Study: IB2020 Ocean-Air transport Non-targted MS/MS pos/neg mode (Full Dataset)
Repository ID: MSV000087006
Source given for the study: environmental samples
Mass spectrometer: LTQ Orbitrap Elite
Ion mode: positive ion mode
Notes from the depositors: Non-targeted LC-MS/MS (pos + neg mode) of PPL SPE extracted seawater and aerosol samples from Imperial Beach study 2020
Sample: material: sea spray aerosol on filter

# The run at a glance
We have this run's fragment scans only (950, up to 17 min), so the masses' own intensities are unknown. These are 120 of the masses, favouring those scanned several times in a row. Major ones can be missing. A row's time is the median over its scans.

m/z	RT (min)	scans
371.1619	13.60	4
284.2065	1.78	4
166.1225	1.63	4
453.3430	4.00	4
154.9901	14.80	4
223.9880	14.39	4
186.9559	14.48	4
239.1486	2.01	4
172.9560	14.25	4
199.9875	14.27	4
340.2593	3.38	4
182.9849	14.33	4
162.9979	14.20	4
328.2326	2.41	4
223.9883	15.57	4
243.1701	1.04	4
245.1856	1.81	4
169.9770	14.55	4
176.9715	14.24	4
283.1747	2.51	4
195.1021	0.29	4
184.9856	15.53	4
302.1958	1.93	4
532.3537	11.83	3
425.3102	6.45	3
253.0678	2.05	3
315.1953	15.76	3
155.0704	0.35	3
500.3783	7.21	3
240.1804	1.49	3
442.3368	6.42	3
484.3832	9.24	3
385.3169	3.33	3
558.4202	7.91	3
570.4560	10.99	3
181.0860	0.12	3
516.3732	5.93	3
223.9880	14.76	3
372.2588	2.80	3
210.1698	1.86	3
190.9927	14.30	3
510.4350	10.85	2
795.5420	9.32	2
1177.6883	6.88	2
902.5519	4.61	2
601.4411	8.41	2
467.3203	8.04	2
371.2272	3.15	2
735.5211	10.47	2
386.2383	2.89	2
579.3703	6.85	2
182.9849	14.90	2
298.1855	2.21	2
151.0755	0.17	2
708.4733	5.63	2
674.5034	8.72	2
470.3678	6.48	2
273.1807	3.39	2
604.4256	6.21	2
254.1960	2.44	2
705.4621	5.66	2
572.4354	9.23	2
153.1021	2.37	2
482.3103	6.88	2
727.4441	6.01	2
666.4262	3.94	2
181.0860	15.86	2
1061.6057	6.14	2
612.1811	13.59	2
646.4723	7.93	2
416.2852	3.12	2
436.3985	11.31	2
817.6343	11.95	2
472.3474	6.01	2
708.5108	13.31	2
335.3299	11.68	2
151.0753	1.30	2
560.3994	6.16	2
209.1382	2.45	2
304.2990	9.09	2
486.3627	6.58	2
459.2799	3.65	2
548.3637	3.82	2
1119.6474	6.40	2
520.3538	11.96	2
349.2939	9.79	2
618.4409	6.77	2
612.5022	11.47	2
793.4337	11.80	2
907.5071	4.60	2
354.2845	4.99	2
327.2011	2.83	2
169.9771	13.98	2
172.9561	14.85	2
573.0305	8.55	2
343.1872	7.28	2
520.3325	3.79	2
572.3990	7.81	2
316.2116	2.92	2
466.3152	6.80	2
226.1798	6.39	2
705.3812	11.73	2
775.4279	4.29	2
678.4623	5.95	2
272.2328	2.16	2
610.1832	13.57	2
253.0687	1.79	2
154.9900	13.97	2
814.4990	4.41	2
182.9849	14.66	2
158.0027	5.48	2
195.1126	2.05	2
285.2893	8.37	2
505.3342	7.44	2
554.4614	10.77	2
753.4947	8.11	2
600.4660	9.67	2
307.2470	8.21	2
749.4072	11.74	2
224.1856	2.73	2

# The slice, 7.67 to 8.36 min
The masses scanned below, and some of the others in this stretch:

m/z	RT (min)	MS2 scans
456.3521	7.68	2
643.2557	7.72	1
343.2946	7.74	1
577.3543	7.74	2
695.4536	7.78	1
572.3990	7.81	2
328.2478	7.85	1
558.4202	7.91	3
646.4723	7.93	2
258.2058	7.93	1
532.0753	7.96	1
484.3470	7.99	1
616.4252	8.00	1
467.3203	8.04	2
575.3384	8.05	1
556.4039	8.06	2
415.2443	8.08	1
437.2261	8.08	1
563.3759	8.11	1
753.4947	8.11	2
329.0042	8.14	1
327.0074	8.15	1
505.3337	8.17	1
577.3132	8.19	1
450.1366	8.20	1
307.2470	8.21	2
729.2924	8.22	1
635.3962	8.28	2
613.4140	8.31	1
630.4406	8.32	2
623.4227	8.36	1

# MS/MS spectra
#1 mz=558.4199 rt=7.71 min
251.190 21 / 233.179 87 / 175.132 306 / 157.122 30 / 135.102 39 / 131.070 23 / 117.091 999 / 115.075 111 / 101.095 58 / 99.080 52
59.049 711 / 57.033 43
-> C27H56O10, seen as [M+NH4]+; assigned to PPG (9), CC(O)COC(C)COC(C)COC(C)COC(C)COC(C)COC(C)COC(C)COC(C)CO. (p = 0.95). Class: Organooxygen compounds.
Possible structures for C27H56O10 [M+NH4]+ (probability): PPG (9), CC(O)COC(C)COC(C)COC(C)COC(C)COC(C)COC(C)COC(C)COC(C)CO, p=0.95; other, p=0.05
Annotated peaks: 175.132 C9H19O3+; 117.091 C6H13O2+; 115.075 C6H11O2+; 101.095 C6H13O+; 99.080 C6H11O+; 59.049 C3H7O+; 57.033 C3H5O+

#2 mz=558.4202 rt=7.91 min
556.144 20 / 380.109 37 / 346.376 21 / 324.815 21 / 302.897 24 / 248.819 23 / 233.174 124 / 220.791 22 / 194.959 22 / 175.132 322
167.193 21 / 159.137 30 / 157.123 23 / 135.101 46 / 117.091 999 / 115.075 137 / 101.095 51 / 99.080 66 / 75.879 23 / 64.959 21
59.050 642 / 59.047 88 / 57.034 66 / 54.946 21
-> [M+NH4]+ of C27H56O10; best candidate, uncertain: PPG (9), CC(O)COC(C)COC(C)COC(C)COC(C)COC(C)COC(C)COC(C)COC(C)CO. (p = 0.70). Class: Organooxygen compounds.
Possible structures for C27H56O10 [M+NH4]+ (probability): PPG (9), CC(O)COC(C)COC(C)COC(C)COC(C)COC(C)COC(C)COC(C)COC(C)CO, p=0.70; other, p=0.30
Annotated peaks: 233.174 C12H25O4+; 175.132 C9H19O3+; 135.101 C6H15O3+; 117.091 C6H13O2+; 115.075 C6H11O2+; 101.095 C6H13O+; 99.080 C6H11O+; 59.050 C3H7O+; 57.034 C3H5O+

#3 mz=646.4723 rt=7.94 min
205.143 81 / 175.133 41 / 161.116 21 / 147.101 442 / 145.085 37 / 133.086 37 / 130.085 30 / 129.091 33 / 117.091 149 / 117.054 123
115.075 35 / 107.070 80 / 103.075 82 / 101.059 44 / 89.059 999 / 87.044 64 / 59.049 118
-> Likely formula C31H64O12 ([M+NH4]+, ion C31H68NO12+). (p = 0.94).
Possible structures for C31H64O12 [M+NH4]+ (probability): CC(CO)OCC(C)OCC(C)OCC(C)OCC(C)OCC(C)OCC(C)OCC(C)OCC(C)OCCOCCO (in silico), p=0.13; COCC(O)COC(C)COC(C)COC(C)COC(C)COC(C)COC(C)COC(C)COC(C)COC(C)CO, p=0.06; CC(O)COC(C)COC(C)COC(C)COC(C)COC(C)COC(C)COC(C)COC(C)COCCOCCO (in silico), p=0.03; other, p=0.78
Annotated peaks: 205.143 C10H21O4+; 175.133 C9H19O3+; 147.101 C7H15O3+; 117.091 C6H13O2+; 117.054 C5H9O3+; 107.070 C4H11O3+; 103.075 C5H11O2+; 101.059 C5H9O2+; 89.059 C4H9O2+; 87.044 C4H7O2+; 59.049 C3H7O+

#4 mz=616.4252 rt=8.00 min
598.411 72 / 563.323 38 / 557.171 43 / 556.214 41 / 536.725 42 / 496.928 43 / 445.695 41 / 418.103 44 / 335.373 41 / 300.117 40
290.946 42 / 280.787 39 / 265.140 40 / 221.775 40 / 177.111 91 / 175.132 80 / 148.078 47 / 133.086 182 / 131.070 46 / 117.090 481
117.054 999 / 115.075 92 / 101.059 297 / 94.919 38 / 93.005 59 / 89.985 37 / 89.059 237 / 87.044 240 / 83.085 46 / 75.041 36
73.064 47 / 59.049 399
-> Likely formula C29H58O12 ([M+NH4]+, ion C29H62NO12+). (p = 0.86).
Possible structures for C29H58O12 [M+NH4]+ (probability): CC(O)COC(C)COC(C)COC(C)COC(C)COC(C)COC(C)COC(C)COC(C)COCC(=O)O (in silico), p=0.09; CC(CO)OCC(C)OCC(C)OCC(C)OCC(C)OCC(C)OCC(C)OCC(C)OCC(C)OCC(=O)O (in silico), p=0.04; other, p=0.87
Annotated peaks: 177.111 C8H17O4+; 175.132 C9H19O3+; 133.086 C6H13O3+; 131.070 C6H11O3+; 117.090 C6H13O2+; 117.054 C5H9O3+; 115.075 C6H11O2+; 101.059 C5H9O2+; 89.059 C4H9O2+; 87.044 C4H7O2+; 83.085 C6H11+; 73.064 C4H9O+; 59.049 C3H7O+

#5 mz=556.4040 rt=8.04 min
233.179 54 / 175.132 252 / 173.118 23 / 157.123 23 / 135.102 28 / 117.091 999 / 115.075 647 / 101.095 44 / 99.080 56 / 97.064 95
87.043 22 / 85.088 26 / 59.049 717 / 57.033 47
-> Likely formula C27H54O10 ([M+NH4]+, ion C27H58NO10+). (p = 0.95). Class: Organooxygen compounds.
Possible structures for C27H54O10 [M+NH4]+ (probability): CC(O)COC(C)COC(C)COC(C)COC(C)COC(C)COC(C)COC(C)COCC1CO1 (in silico), p=0.11; CC(CO)OCC(C)OCC(C)OCC(C)OCC(C)OCC(C)OCC(C)OCC(C)OCC1CO1 (in silico), p=0.03; other, p=0.86
Annotated peaks: 175.132 C9H19O3+; 117.091 C6H13O2+; 115.075 C6H11O2+; 101.095 C6H13O+; 99.080 C6H11O+; 97.064 C6H9O+; 59.049 C3H7O+; 57.033 C3H5O+

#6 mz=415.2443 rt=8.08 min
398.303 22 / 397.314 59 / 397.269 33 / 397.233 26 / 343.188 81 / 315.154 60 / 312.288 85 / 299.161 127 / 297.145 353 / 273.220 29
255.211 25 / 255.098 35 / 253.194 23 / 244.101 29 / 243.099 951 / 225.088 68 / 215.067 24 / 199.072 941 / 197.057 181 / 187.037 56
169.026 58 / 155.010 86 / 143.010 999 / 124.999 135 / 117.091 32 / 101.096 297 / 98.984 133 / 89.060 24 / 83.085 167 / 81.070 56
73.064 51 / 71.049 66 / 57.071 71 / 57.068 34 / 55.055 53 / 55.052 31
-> Likely formula C18H39O8P ([M+H]+, ion C18H40O8P+). (p = 0.96). Class: Organic phosphoric acids and derivatives.
Annotated peaks: 343.188 C14H32O7P+; 299.161 C12H28O6P+; 297.145 C12H26O6P+; 243.099 C8H20O6P+; 225.088 C8H18O5P+; 199.072 C6H16O5P+; 197.057 C6H14O5P+; 187.037 C4H12O6P+; 169.026 C4H10O5P+; 155.010 C3H8O5P+; 143.010 C2H8O5P+; 124.999 C2H6O4P+; 101.096 C6H13O+; 98.984 H4O4P+; 83.085 C6H11+; 81.070 C6H9+; 73.064 C4H9O+; 71.049 C4H7O+; 57.071 C4H9+

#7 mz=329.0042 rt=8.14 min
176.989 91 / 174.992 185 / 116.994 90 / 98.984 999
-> Best ion formula, uncertain: C9H19Cl3O4P+. The selected precursor is its M+2 isotope peak. (p = 0.69)

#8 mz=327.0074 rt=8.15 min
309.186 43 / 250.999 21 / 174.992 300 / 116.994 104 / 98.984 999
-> Best ion formula, uncertain: C9H19Cl3O4P+. (p = 0.88) Class: Organic phosphoric acids and derivatives.

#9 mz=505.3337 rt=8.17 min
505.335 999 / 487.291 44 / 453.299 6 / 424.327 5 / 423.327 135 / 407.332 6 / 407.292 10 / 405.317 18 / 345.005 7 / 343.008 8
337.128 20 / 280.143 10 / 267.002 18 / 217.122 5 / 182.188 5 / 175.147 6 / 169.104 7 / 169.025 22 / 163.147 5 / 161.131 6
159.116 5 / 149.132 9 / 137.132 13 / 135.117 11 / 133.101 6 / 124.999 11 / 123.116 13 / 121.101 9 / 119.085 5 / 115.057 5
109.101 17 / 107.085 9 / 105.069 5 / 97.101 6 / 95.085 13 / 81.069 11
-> Best ion formula, uncertain: C24H50NaO9+. This ion alone may not settle the call.

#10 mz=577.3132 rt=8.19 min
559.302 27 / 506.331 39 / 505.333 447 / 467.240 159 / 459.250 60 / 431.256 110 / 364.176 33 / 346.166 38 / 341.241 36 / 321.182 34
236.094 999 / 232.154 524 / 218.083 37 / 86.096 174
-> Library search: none. No formula scored well. Losses from the precursor: C6H10O4 to 431.256. Fragments with one fitting formula: 86.096 C5H12N+. Often a marker: 86.096 (leucine or isoleucine immonium); isomers are possible.

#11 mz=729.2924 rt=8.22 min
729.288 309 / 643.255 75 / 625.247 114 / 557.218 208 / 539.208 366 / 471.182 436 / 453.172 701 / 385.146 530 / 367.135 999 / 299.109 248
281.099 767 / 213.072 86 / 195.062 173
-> Likely formula C32H50O17 ([M+Na]+, ion C32H50NaO17+). (p = 0.99). Class: Carboxylic acids and derivatives.
Possible structures for C32H50O17 [M+Na]+ (probability): CC(O)CC(=O)OC(C)CC(=O)OC(C)CC(=O)OC(C)CC(=O)OC(C)CC(=O)OC(C)CC(=O)OC(C)CC(=O)OC(C)CC(=O)O (in silico), p=0.23; other, p=0.77
Annotated peaks: 729.288 C32H50NaO17+ precursor; 643.255 C28H44NaO15+; 557.218 C24H38NaO13+; 539.208 C24H36NaO12+; 471.182 C20H32NaO11+; 453.172 C20H30NaO10+; 385.146 C16H26NaO9+; 367.135 C16H24NaO8+; 299.109 C12H20NaO7+; 281.099 C12H18NaO6+; 213.072 C8H14NaO5+; 195.062 C8H12NaO4+

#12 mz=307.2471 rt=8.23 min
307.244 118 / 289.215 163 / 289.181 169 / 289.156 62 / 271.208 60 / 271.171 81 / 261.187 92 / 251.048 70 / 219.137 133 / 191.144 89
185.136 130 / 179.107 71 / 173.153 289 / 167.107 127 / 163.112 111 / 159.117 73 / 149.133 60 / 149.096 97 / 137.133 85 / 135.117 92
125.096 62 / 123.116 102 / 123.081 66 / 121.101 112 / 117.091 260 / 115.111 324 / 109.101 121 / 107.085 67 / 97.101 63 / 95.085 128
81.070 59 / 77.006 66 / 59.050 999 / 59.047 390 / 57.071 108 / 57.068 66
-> Likely formula C16H34O5 ([M+H]+, ion C16H35O5+). (p = 0.97). Class: Organooxygen compounds.
Possible structures for C16H34O5 [M+H]+ (probability): CCCCOCC(C)OCC(C)OCC(C)OCC(C)O, p=0.13; 2-[2-[2-(2-butoxypropoxy)propoxy]propoxy]propan-1-ol, CCCCOC(C)COC(C)COC(C)COC(C)CO, p=0.04; other, p=0.83
Annotated peaks: 307.244 C16H35O5+ precursor; 173.153 C10H21O2+; 167.107 C10H15O2+; 163.112 C11H15O+; 159.117 C12H15+; 149.133 C11H17+; 149.096 C10H13O+; 137.133 C10H17+; 135.117 C10H15+; 125.096 C8H13O+; 123.116 C9H15+; 123.081 C8H11O+; 121.101 C9H13+; 117.091 C6H13O2+; 115.111 C7H15O+; 109.101 C8H13+; 107.085 C8H11+; 97.101 C7H13+; 95.085 C7H11+; 81.070 C6H9+; 59.050 C3H7O+

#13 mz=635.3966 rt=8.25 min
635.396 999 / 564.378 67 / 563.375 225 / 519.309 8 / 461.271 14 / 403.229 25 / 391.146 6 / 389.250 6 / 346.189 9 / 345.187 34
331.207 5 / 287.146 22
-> Best ion formula, uncertain: C30H60NaO12+. This ion alone may not settle the call. (p = 0.75).
Annotated peaks: 635.396 C30H60NaO12+ precursor; 563.375 C27H56NaO10+; 461.271 C21H42NaO9+; 403.229 C18H36NaO8+; 345.187 C15H30NaO7+; 287.146 C12H24NaO6+

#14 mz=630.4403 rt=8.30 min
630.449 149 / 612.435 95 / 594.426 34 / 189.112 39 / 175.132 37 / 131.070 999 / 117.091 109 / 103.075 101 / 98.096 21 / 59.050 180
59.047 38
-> Likely formula C30H60O12 ([M+NH4]+, ion C30H64NO12+). (p = 0.93).
Possible structures for C30H60O12 [M+NH4]+ (probability): CC(O)COC(C)COC(C)COC(C)COC(C)COC(C)COC(C)COC(C)COC(C)COC(C)C(=O)O (in silico), p=0.09; CC(O)COC(C)COC(C)COC(C)COC(C)COC(C)COC(C)COC(C)COC(C)COCCC(=O)O, p=0.06; other, p=0.85
Annotated peaks: 131.070 C6H11O3+; 117.091 C6H13O2+; 103.075 C5H11O2+; 59.050 C3H7O+

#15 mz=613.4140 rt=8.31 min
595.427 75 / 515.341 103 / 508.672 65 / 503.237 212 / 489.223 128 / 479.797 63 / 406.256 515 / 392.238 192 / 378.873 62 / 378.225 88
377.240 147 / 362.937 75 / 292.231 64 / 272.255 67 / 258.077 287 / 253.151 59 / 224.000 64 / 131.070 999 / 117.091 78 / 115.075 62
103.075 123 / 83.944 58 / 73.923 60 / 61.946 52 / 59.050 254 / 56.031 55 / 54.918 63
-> Likely formula C30H60O12 ([M+H]+, ion C30H61O12+). (p = 0.81).
Possible structures for C30H60O12 [M+H]+ (probability): CC(O)COC(C)COC(C)COC(C)COC(C)COC(C)COC(C)COC(C)COC(C)COCCC(=O)O, p=0.07; CCCCCC(=O)OCCOCCOCCOCCOCCOCCOCCOCCOCCOCCOCCCC, p=0.07; other, p=0.86
Annotated peaks: 515.341 C24H51O11+; 131.070 C6H11O3+; 117.091 C6H13O2+; 115.075 C6H11O2+; 103.075 C5H11O2+; 59.050 C3H7O+

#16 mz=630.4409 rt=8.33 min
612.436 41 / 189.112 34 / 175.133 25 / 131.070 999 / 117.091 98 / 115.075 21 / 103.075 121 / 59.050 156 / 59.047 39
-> Likely formula C30H60O12 ([M+NH4]+, ion C30H64NO12+). (p = 0.95).
Possible structures for C30H60O12 [M+NH4]+ (probability): CC(O)COC(C)COC(C)COC(C)COC(C)COC(C)COC(C)COC(C)COC(C)COC(C)C(=O)O (in silico), p=0.09; CC(O)COC(C)COC(C)COC(C)COC(C)COC(C)COC(C)COC(C)COC(C)COCCC(=O)O, p=0.06; other, p=0.85
Annotated peaks: 131.070 C6H11O3+; 117.091 C6H13O2+; 103.075 C5H11O2+; 59.050 C3H7O+

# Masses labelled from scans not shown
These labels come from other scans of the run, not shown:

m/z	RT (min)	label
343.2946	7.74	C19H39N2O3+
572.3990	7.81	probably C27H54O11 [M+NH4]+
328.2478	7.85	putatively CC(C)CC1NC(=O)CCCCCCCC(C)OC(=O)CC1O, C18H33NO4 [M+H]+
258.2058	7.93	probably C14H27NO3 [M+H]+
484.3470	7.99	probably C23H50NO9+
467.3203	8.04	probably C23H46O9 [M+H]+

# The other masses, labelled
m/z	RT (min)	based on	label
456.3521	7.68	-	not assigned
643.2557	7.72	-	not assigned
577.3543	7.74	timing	probably [M+Na]+ of the molecule that gives 572.3990 (C27H54O11)
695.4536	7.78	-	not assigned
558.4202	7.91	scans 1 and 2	PPG (9), C27H56O10 [M+NH4]+, usually a lab contaminant
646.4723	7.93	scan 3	probably C31H64O12 [M+NH4]+
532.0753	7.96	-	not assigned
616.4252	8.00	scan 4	probably C29H58O12 [M+NH4]+
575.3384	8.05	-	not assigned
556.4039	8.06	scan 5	probably C27H54O10 [M+NH4]+
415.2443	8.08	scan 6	probably C18H39O8P [M+H]+
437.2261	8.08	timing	probably [M+Na]+ of the molecule that gives 415.2443 (C18H39O8P)
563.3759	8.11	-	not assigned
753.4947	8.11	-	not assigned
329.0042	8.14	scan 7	perhaps an isotope peak of C9H19Cl3O4P+
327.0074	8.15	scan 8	tentatively C9H19Cl3O4P+
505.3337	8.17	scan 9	tentatively C24H50NaO9+
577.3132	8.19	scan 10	not assigned
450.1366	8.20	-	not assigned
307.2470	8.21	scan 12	probably C16H34O5 [M+H]+
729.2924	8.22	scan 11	probably C32H50O17 [M+Na]+
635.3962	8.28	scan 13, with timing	probably [M+Na]+ of the molecule that gives 613.4140 (C30H60O12)
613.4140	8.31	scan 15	probably C30H60O12 [M+H]+
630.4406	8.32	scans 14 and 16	probably C30H60O12 [M+NH4]+
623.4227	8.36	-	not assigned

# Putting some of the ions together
- At 7.81 min, 2 masses probably come from one molecule, C27H54O11: 572.3990 [M+NH4]+ and 577.3543 [M+Na]+.
- At 8.08 min, 2 masses probably come from one molecule, C18H39O8P: 415.2443 [M+H]+ and 437.2261 [M+Na]+.
- At 8.31 min, 2 masses probably come from one molecule, C30H60O12: 613.4140 [M+H]+ and 635.3962 [M+Na]+.